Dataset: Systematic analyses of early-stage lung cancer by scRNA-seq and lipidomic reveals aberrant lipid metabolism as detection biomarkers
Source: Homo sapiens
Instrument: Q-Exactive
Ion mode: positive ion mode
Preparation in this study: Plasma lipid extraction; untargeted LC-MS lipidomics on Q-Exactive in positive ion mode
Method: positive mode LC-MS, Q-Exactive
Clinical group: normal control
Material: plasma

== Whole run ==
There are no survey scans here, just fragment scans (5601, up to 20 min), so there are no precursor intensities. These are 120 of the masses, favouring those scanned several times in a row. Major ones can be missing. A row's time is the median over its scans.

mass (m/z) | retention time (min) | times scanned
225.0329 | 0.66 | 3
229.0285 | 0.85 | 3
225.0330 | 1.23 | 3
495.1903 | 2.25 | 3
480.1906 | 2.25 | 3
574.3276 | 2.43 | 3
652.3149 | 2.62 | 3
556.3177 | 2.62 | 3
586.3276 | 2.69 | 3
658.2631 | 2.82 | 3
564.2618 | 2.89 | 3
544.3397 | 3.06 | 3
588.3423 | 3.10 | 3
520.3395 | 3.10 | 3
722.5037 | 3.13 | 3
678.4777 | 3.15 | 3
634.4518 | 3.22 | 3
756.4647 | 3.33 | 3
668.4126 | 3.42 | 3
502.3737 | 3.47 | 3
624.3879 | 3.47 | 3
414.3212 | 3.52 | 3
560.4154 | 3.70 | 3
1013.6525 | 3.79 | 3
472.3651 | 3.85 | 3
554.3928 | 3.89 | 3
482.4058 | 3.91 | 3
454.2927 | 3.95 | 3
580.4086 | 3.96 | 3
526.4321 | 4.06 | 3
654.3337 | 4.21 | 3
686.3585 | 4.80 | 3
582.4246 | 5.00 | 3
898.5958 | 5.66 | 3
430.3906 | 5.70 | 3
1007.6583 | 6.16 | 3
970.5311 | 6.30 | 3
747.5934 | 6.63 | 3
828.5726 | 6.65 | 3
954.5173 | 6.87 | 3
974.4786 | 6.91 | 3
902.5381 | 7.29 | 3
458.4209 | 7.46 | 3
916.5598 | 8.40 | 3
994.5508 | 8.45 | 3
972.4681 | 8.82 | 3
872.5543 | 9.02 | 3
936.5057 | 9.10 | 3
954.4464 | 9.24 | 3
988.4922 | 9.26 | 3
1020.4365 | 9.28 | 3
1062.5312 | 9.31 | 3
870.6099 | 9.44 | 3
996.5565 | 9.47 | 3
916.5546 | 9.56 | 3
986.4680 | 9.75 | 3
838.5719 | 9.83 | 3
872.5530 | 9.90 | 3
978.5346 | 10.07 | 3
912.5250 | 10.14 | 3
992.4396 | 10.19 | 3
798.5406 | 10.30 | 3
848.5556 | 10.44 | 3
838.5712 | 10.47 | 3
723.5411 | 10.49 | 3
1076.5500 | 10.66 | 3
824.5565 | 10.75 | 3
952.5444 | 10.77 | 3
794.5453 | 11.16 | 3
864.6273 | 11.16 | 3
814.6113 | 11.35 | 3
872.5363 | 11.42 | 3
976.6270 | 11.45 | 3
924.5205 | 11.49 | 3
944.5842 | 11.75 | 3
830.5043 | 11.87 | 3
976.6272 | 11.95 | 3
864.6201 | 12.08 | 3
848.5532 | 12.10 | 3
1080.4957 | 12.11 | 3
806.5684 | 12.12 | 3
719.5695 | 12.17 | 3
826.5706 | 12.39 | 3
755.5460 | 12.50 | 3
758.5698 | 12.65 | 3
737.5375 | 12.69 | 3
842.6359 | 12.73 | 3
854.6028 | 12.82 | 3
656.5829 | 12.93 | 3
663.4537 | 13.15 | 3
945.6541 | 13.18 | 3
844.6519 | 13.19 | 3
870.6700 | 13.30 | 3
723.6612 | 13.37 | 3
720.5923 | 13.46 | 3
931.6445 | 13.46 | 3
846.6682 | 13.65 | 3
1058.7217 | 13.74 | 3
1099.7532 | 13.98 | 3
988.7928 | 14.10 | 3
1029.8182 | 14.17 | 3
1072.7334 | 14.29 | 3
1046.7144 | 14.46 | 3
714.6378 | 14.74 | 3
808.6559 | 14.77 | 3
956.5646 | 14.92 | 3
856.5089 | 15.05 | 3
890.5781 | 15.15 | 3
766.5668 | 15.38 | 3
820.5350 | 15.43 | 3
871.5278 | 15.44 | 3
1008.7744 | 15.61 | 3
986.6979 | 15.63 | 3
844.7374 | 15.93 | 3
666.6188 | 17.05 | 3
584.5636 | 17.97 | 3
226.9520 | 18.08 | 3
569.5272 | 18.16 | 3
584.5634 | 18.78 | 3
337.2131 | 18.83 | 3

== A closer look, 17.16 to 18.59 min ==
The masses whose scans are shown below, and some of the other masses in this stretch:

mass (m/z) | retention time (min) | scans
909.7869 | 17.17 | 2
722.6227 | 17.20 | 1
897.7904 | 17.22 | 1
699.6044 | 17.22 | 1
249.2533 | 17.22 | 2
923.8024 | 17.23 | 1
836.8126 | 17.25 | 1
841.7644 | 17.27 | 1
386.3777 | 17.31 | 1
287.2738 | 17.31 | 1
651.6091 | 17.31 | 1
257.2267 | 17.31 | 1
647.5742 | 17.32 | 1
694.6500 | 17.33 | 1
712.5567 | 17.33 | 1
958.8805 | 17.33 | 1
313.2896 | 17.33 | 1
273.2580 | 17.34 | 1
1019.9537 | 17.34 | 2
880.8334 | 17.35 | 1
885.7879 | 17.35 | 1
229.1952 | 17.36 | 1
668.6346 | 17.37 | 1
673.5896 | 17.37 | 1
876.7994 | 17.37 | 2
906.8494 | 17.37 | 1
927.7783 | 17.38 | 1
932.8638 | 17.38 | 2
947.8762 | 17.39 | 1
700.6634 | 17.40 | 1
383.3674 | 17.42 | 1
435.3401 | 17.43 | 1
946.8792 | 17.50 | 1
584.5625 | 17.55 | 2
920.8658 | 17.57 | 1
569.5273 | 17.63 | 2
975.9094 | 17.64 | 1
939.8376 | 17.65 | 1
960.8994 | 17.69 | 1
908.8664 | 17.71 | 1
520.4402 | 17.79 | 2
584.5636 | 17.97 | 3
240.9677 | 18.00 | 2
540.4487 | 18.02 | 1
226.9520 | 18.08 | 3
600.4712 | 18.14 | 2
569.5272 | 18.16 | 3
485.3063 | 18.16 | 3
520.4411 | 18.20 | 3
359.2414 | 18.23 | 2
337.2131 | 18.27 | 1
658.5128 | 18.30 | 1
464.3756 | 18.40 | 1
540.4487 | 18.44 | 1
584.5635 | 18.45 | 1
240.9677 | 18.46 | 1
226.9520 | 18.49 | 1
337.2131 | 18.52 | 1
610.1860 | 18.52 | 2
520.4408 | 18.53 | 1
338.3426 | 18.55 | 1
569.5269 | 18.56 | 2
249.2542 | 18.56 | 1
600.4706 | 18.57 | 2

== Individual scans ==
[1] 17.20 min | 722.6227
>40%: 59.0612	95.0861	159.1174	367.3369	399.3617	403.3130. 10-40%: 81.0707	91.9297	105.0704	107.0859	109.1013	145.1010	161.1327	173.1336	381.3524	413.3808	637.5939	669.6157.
Small ions: 173.1336 C13H17+, 159.1174 C12H15+, 109.1013 C8H13+, 107.0859 C8H11+, 105.0704 C8H9+, 95.0861 C7H11+, 81.0707 C6H9+, 59.0612 C2H7N2+.

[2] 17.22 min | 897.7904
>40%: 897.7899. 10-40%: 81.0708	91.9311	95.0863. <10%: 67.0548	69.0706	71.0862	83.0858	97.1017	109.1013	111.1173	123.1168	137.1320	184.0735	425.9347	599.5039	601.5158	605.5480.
Small ions: 111.1173 C8H15+, 109.1013 C8H13+, 97.1017 C7H13+, 95.0863 C7H11+, 83.0858 C6H11+, 81.0708 C6H9+, 71.0862 C5H11+, 69.0706 C5H9+, 67.0548 C5H7+.

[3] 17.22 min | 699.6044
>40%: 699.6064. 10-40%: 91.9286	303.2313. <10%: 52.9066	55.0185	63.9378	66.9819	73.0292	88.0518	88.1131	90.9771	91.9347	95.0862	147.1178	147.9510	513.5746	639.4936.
The ion is C47H80NaO2+. This scan alone may not settle the call.

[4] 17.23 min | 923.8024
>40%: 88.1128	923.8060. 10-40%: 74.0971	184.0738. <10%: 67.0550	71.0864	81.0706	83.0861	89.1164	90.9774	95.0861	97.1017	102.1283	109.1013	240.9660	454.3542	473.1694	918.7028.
Ion formula probably C58H108NaO6+. This scan alone may not settle the call.

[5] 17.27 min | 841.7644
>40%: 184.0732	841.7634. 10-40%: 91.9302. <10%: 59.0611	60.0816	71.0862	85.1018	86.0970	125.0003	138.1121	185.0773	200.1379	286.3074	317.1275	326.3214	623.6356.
Small ions: 86.0970 C5H12N+, 85.1018 C6H13+, 71.0862 C5H11+, 60.0816 C3H10N+, 59.0611 C2H7N2+.

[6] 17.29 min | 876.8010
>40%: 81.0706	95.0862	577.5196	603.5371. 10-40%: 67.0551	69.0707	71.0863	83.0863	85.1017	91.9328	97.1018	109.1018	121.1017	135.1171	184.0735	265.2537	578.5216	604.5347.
The ion is C55H106NO6+. Class: Glycerolipids.
Assigned peaks: 67.0551 C5H7+; 69.0707 C5H9+; 71.0863 C5H11+; 81.0706 C6H9+; 83.0863 C6H11+; 85.1017 C6H13+; 95.0862 C7H11+; 97.1018 C7H13+; 109.1018 C8H13+; 121.1017 C9H13+; 135.1171 C10H15+; 265.2537 C18H33O+; 577.5196 C37H69O4+; 603.5371 C39H71O4+; 604.5347 C38H70NO4+

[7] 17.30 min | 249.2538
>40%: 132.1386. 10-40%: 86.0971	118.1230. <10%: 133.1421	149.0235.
Small ions: 132.1386 C7H18NO+, 118.1230 C6H16NO+.

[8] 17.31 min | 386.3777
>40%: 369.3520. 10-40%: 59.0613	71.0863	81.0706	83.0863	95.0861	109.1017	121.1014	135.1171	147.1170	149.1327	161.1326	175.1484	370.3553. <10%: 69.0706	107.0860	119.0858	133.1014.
The ion is C27H48N+. Class: Steroids and steroid derivatives.
Assigned peaks: 69.0706 C5H9+; 71.0863 C5H11+; 81.0706 C6H9+; 83.0863 C6H11+; 95.0861 C7H11+; 107.0860 C8H11+; 109.1017 C8H13+; 119.0858 C9H11+; 121.1014 C9H13+; 133.1014 C10H13+; 135.1171 C10H15+; 147.1170 C11H15+; 149.1327 C11H17+; 161.1326 C12H17+; 175.1484 C13H19+; 369.3520 C27H45+ loss of NH3

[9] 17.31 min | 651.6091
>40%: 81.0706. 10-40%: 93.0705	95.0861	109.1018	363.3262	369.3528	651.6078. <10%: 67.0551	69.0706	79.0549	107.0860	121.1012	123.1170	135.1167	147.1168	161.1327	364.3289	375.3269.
Tentatively the lipid CE 18:1 (C45H78O2, [M+H]+).
Assigned peaks: 67.0551 C5H7+; 69.0706 C5H9+; 79.0549 C6H7+; 81.0706 C6H9+; 93.0705 C7H9+; 95.0861 C7H11+; 107.0860 C8H11+; 109.1018 C8H13+; 121.1012 C9H13+; 123.1170 C9H15+; 135.1167 C10H15+; 147.1168 C11H15+; 161.1327 C12H17+; 363.3262 C24H43O2+; 369.3528 C27H45+; 375.3269 C25H43O2+; 651.6078 C45H79O2+ (precursor)

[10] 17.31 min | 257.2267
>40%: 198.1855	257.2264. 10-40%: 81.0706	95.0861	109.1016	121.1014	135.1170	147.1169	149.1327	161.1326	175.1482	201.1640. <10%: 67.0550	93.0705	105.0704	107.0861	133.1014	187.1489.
The ion is C19H29+.
Assigned peaks: 67.0550 C5H7+; 81.0706 C6H9+; 93.0705 C7H9+; 95.0861 C7H11+; 105.0704 C8H9+; 107.0861 C8H11+; 109.1016 C8H13+; 121.1014 C9H13+; 133.1014 C10H13+; 135.1170 C10H15+; 147.1169 C11H15+; 149.1327 C11H17+; 161.1326 C12H17+ loss of C7H12; 175.1482 C13H19+ loss of C6H10; 187.1489 C14H19+ loss of C5H10; 201.1640 C15H21+ loss of C4H8; 257.2264 C19H29+ (precursor)
Structure candidates, most likely first: CC12C=CCC1C1CC=C3CCCCC3(C)C1CC2 as [M+H]+, p=0.21; Androstenol, CC12C=CCC1C1CCC3CC(O)CCC3(C)C1CC2 as [M+H-H2O]+, p=0.07; Androstane-3,17-diol, CC12CCC3C(CCC4CC(O)CCC43C)C1CCC2O as [M+H-2H2O]+, p=0.06; CC12CCCC=C1CCC1C2CCC2(C)C(O)CCC12 as [M+H-H2O]+, p=0.04; something else, p=0.62

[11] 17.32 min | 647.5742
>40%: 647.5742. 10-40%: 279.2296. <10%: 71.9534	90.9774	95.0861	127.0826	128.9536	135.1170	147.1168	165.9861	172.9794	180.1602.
[M+Na]+ of C43H76O2; probably Cholesteryl palmitate, CCCCCCCCCCCCCCCC(=O)OC1CCC2(C)C(=CCC3C2CCC2(C)C(C(C)CCCC(C)C)CCC32)C1 or a near isomer. This scan alone may not settle the call.
Assigned peaks: 95.0861 C7H11+; 135.1170 C10H15+; 147.1168 C11H15+; 279.2296 C16H32NaO2+; 647.5742 C43H76NaO2+ (precursor)
Structure candidates for C43H76O2 [M+Na]+, most likely first: Cholesteryl palmitate, CCCCCCCCCCCCCCCC(=O)OC1CCC2(C)C(=CCC3C2CCC2(C)C(C(C)CCCC(C)C)CCC32)C1, p=0.41; CCCCCCCCCCCCCCCC(=O)OC=C(C)CCCC(C)C1CCC2C3CCC4CCCCC4(C)C3CCC12C, p=0.08; CCCCCCCCCCCCCCCC(=O)OCC12CCCCC1=CCC1C2CCC2(C)C(C(C)CCCC(C)C)CCC12, p=0.04; something else, p=0.47

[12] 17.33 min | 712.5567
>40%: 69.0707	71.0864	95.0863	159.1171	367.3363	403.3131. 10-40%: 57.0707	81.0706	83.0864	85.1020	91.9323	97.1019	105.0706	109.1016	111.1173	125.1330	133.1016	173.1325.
Small ions: 159.1171 C12H15+, 133.1016 C10H13+, 125.1330 C9H17+, 111.1173 C8H15+, 109.1016 C8H13+, 105.0706 C8H9+, 97.1019 C7H13+, 95.0863 C7H11+, 85.1020 C6H13+, 83.0864 C6H11+, 81.0706 C6H9+, 71.0864 C5H11+, 69.0707 C5H9+, 57.0707 C4H9+.

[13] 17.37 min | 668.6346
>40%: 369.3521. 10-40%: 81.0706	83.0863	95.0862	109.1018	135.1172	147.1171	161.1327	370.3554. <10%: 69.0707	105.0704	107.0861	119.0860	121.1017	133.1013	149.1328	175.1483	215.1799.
Appears at about the same time as scan 9, and together they fit one molecule, C45H78O2, as [M+H]+ there and [M+NH4]+ here. Lipid: CE 18:1 (C45H78O2, [M+NH4]+). The chain is known only by its carbons and double bonds.
Assigned peaks: 69.0707 C5H9+; 81.0706 C6H9+; 83.0863 C6H11+; 95.0862 C7H11+; 105.0704 C8H9+; 107.0861 C8H11+; 109.1018 C8H13+; 119.0860 C9H11+; 121.1017 C9H13+; 133.1013 C10H13+; 135.1172 C10H15+; 147.1171 C11H15+; 149.1328 C11H17+; 161.1327 C12H17+; 175.1483 C13H19+; 215.1799 C16H23+; 369.3521 C27H45+

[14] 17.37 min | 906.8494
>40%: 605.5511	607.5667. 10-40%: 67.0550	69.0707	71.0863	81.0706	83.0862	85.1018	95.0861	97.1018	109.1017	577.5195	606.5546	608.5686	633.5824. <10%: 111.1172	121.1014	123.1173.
Level 3: TG 54:1 | C57H108O6 | [M+NH4]+.
Assigned peaks: 67.0550 C5H7+; 69.0707 C5H9+; 71.0863 C5H11+; 81.0706 C6H9+; 83.0862 C6H11+; 85.1018 C6H13+; 95.0861 C7H11+; 97.1018 C7H13+; 109.1017 C8H13+; 111.1172 C8H15+; 121.1014 C9H13+; 123.1173 C9H15+; 577.5195 C37H69O4+; 605.5511 C39H73O4+; 607.5667 C39H75O4+; 633.5824 C41H77O4+

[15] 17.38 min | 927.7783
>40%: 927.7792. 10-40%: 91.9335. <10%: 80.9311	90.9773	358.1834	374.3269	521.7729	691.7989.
Comes out with scan 14, and the two masses fit one molecule, C57H108O6, as [M+NH4]+ there and [M+K]+ here. That would make the ion C57H108KO6+.

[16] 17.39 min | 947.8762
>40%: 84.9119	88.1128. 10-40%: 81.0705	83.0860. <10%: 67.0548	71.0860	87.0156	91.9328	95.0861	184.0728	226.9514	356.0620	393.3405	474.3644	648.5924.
The ion is C59H115N2O6+. This ion alone may not settle the call.
Assigned peaks: 67.0548 C5H7+; 71.0860 C5H11+; 81.0705 C6H9+; 83.0860 C6H11+; 88.1128 C5H14N+; 95.0861 C7H11+; 648.5924 C41H78NO4+

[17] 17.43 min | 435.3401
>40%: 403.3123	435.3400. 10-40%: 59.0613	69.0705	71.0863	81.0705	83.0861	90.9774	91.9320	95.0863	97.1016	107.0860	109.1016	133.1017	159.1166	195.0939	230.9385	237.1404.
Small ions: 133.1017 C10H13+, 109.1016 C8H13+, 107.0860 C8H11+, 97.1016 C7H13+, 95.0863 C7H11+, 83.0861 C6H11+, 81.0705 C6H9+, 71.0863 C5H11+, 69.0705 C5H9+, 59.0613 C2H7N2+.

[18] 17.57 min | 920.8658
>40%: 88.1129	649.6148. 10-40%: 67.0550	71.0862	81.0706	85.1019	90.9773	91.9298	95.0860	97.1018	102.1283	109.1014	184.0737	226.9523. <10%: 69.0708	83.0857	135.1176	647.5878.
Ion formula probably C58H114NO6+.
Assigned peaks: 67.0550 C5H7+; 69.0708 C5H9+; 71.0862 C5H11+; 81.0706 C6H9+; 83.0857 C6H11+; 85.1019 C6H13+; 95.0860 C7H11+; 97.1018 C7H13+; 109.1014 C8H13+; 135.1176 C10H15+; 649.6148 C42H81O4+

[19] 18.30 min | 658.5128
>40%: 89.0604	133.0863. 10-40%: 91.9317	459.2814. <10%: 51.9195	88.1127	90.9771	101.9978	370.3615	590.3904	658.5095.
Likely formula C33H68O11 ([M+NH4]+, ion C33H72NO11+).
Assigned peaks: 89.0604 C4H9O2+; 133.0863 C6H13O3+; 459.2814 C20H43O11+; 658.5095 C33H72NO11+ (precursor)
Structure candidates for C33H68O11 [M+NH4]+, most likely first: C13-Alcohol-10-ethoxylate, CCCCCCCCCCCCCOCCOCCOCCOCCOCCOCCOCCOCCOCCOCCO, p=0.13; CCCCCCCCCCCC(C)OCCOCCOCCOCCOCCOCCOCCOCCOCCOCCO, p=0.13; CC(C)CCCCCCCCCCOCCOCCOCCOCCOCCOCCOCCOCCOCCOCCO, p=0.05; something else, p=0.69

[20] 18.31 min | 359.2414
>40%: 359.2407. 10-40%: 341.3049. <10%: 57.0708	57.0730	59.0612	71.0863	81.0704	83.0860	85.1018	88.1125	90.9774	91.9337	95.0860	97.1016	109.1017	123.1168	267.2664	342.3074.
Likely formula C17H36O6 ([M+Na]+, ion C17H36NaO6+). This ion alone may not settle the call.
Assigned peaks: 57.0708 C4H9+; 71.0863 C5H11+; 81.0704 C6H9+; 83.0860 C6H11+; 85.1018 C6H13+; 95.0860 C7H11+; 97.1016 C7H13+; 109.1017 C8H13+; 123.1168 C9H15+; 359.2407 C17H36NaO6+ (precursor)

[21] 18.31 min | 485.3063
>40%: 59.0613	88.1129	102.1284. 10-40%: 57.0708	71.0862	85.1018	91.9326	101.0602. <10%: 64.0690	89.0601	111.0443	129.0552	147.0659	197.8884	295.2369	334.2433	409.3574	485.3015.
Small ions: 102.1284 C6H16N+, 89.0601 C4H9O2+, 88.1129 C5H14N+, 85.1018 C6H13+, 71.0862 C5H11+, 59.0613 C2H7N2+, 57.0708 C4H9+.

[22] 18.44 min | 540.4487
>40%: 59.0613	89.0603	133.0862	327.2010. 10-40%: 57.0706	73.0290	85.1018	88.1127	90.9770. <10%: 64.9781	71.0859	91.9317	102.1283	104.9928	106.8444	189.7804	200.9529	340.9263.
Ion formula probably C28H62NO8+.
Assigned peaks: 57.0706 C4H9+; 71.0859 C5H11+; 73.0290 C3H5O2+; 85.1018 C6H13+; 327.2010 C14H31O8+
Structure candidates for C28H58O8 [M+NH4]+, most likely first: CCCCCCCCCCCCCCOCCOCCOCCOCCOCCOCCOCCO, p=0.41; something else, p=0.59

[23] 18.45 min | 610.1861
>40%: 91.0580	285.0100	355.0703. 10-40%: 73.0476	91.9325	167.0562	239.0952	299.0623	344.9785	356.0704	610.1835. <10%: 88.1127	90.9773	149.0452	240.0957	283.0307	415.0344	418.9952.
Reads as siloxane background ion.

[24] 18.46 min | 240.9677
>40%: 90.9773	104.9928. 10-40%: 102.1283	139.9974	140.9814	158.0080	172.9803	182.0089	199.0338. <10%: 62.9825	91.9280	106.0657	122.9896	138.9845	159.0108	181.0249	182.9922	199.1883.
Reads as salt cluster ion (C4H5O6Na4+).

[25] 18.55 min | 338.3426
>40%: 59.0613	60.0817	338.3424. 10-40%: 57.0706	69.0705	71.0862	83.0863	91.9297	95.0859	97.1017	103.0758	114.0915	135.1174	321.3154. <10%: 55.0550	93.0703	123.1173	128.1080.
Likely formula C22H43NO ([M+H]+, ion C22H44NO+).
Assigned peaks: 55.0550 C4H7+; 57.0706 C4H9+; 60.0817 C3H10N+; 69.0705 C5H9+; 71.0862 C5H11+; 83.0863 C6H11+; 93.0703 C7H9+; 95.0859 C7H11+; 97.1017 C7H13+; 114.0915 C6H12NO+; 123.1173 C9H15+; 128.1080 C7H14NO+; 135.1174 C10H15+; 321.3154 C22H41O+ loss of NH3; 338.3424 C22H44NO+ (precursor)

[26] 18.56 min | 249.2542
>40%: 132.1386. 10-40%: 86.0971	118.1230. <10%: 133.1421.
Small ions: 132.1386 C7H18NO+, 118.1230 C6H16NO+.

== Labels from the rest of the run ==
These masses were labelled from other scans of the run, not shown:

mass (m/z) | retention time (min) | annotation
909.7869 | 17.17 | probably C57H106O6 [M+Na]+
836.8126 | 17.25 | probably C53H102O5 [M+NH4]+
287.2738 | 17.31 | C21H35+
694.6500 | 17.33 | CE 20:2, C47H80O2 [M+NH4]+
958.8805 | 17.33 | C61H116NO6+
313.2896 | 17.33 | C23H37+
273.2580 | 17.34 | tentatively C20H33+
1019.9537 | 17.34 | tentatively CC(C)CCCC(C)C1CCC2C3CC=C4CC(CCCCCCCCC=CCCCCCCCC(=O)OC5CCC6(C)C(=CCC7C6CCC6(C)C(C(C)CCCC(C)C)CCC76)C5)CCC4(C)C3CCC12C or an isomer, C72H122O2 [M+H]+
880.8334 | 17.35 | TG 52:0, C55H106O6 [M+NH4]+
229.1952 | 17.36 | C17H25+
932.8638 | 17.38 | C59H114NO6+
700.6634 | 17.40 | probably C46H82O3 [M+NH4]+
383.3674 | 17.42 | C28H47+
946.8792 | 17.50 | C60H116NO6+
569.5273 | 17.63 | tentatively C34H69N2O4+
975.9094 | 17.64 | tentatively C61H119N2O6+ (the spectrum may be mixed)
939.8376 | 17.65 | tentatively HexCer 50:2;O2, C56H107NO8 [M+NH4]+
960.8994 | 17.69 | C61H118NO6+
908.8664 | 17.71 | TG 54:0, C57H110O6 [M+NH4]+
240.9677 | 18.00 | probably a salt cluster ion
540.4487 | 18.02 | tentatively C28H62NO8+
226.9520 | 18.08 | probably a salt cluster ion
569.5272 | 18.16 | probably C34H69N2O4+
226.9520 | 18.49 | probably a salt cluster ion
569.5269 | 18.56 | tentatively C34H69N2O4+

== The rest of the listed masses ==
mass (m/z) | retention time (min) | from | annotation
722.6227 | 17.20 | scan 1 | unlabelled
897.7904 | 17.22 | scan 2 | unlabelled
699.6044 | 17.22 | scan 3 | probably C47H80NaO2+
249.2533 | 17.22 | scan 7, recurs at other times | unlabelled (perhaps background, or a peak's tail)
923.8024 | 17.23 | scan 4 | tentatively C58H108NaO6+
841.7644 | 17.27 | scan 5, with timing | probably [M+Na]+ of the molecule that gives 836.8126 (C53H102O5)
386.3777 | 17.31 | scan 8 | C27H48N+
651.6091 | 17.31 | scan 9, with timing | probably [M+H]+ of the molecule that gives 668.6346 (CE 18:1)
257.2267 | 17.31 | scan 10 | C19H29+
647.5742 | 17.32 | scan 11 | likely Cholesteryl palmitate or an isomer, C43H76O2 [M+Na]+
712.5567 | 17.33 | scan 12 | unlabelled
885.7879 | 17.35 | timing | probably [M+Na]+ of the molecule that gives 880.8334 (TG 52:0)
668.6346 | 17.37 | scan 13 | CE 18:1, C45H78O2 [M+NH4]+
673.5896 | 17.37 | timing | probably [M+Na]+ of the molecule that gives 668.6346 (CE 18:1)
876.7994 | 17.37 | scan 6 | C55H106NO6+
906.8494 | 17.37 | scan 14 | TG 54:1, C57H108O6 [M+NH4]+
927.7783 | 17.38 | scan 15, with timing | probably [M+K]+ of the molecule that gives 906.8494 (TG 54:1)
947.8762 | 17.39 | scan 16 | probably C59H115N2O6+
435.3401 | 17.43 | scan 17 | unlabelled
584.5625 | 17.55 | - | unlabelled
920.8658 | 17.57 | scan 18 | tentatively C58H114NO6+
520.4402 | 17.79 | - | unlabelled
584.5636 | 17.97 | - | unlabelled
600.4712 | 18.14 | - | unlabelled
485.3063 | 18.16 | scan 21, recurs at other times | unlabelled (perhaps background, or a peak's tail)
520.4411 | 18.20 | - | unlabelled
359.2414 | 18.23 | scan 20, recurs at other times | probably C17H36O6 [M+Na]+ (perhaps background, or a peak's tail)
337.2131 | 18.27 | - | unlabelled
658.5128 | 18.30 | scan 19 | probably C33H68O11 [M+NH4]+
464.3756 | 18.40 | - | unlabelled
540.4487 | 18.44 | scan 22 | tentatively C28H62NO8+
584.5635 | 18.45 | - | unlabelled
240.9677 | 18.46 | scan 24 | probably a salt cluster ion
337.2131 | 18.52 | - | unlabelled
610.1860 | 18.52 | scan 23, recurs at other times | probably a siloxane background ion (perhaps background, or a peak's tail)
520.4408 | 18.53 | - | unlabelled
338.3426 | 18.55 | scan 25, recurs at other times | probably C22H43NO [M+H]+ (perhaps background, or a peak's tail)
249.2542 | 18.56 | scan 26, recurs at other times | unlabelled (perhaps background, or a peak's tail)
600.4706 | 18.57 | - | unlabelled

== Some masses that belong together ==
- At 17.25 min, 2 masses probably come from one molecule, C53H102O5: 836.8126 [M+NH4]+ and 841.7644 [M+Na]+.
- At 17.35 min, 2 masses probably come from one molecule, TG 52:0 (C55H106O6): 880.8334 [M+NH4]+ and 885.7879 [M+Na]+.
- At 17.37 min, 3 masses probably come from one molecule, CE 18:1 (C45H78O2): 668.6346 [M+NH4]+, 651.6091 [M+H]+ and 673.5896 [M+Na]+.
- At 17.37 min, 2 masses probably come from one molecule, TG 54:1 (C57H108O6): 906.8494 [M+NH4]+ and 927.7783 [M+K]+.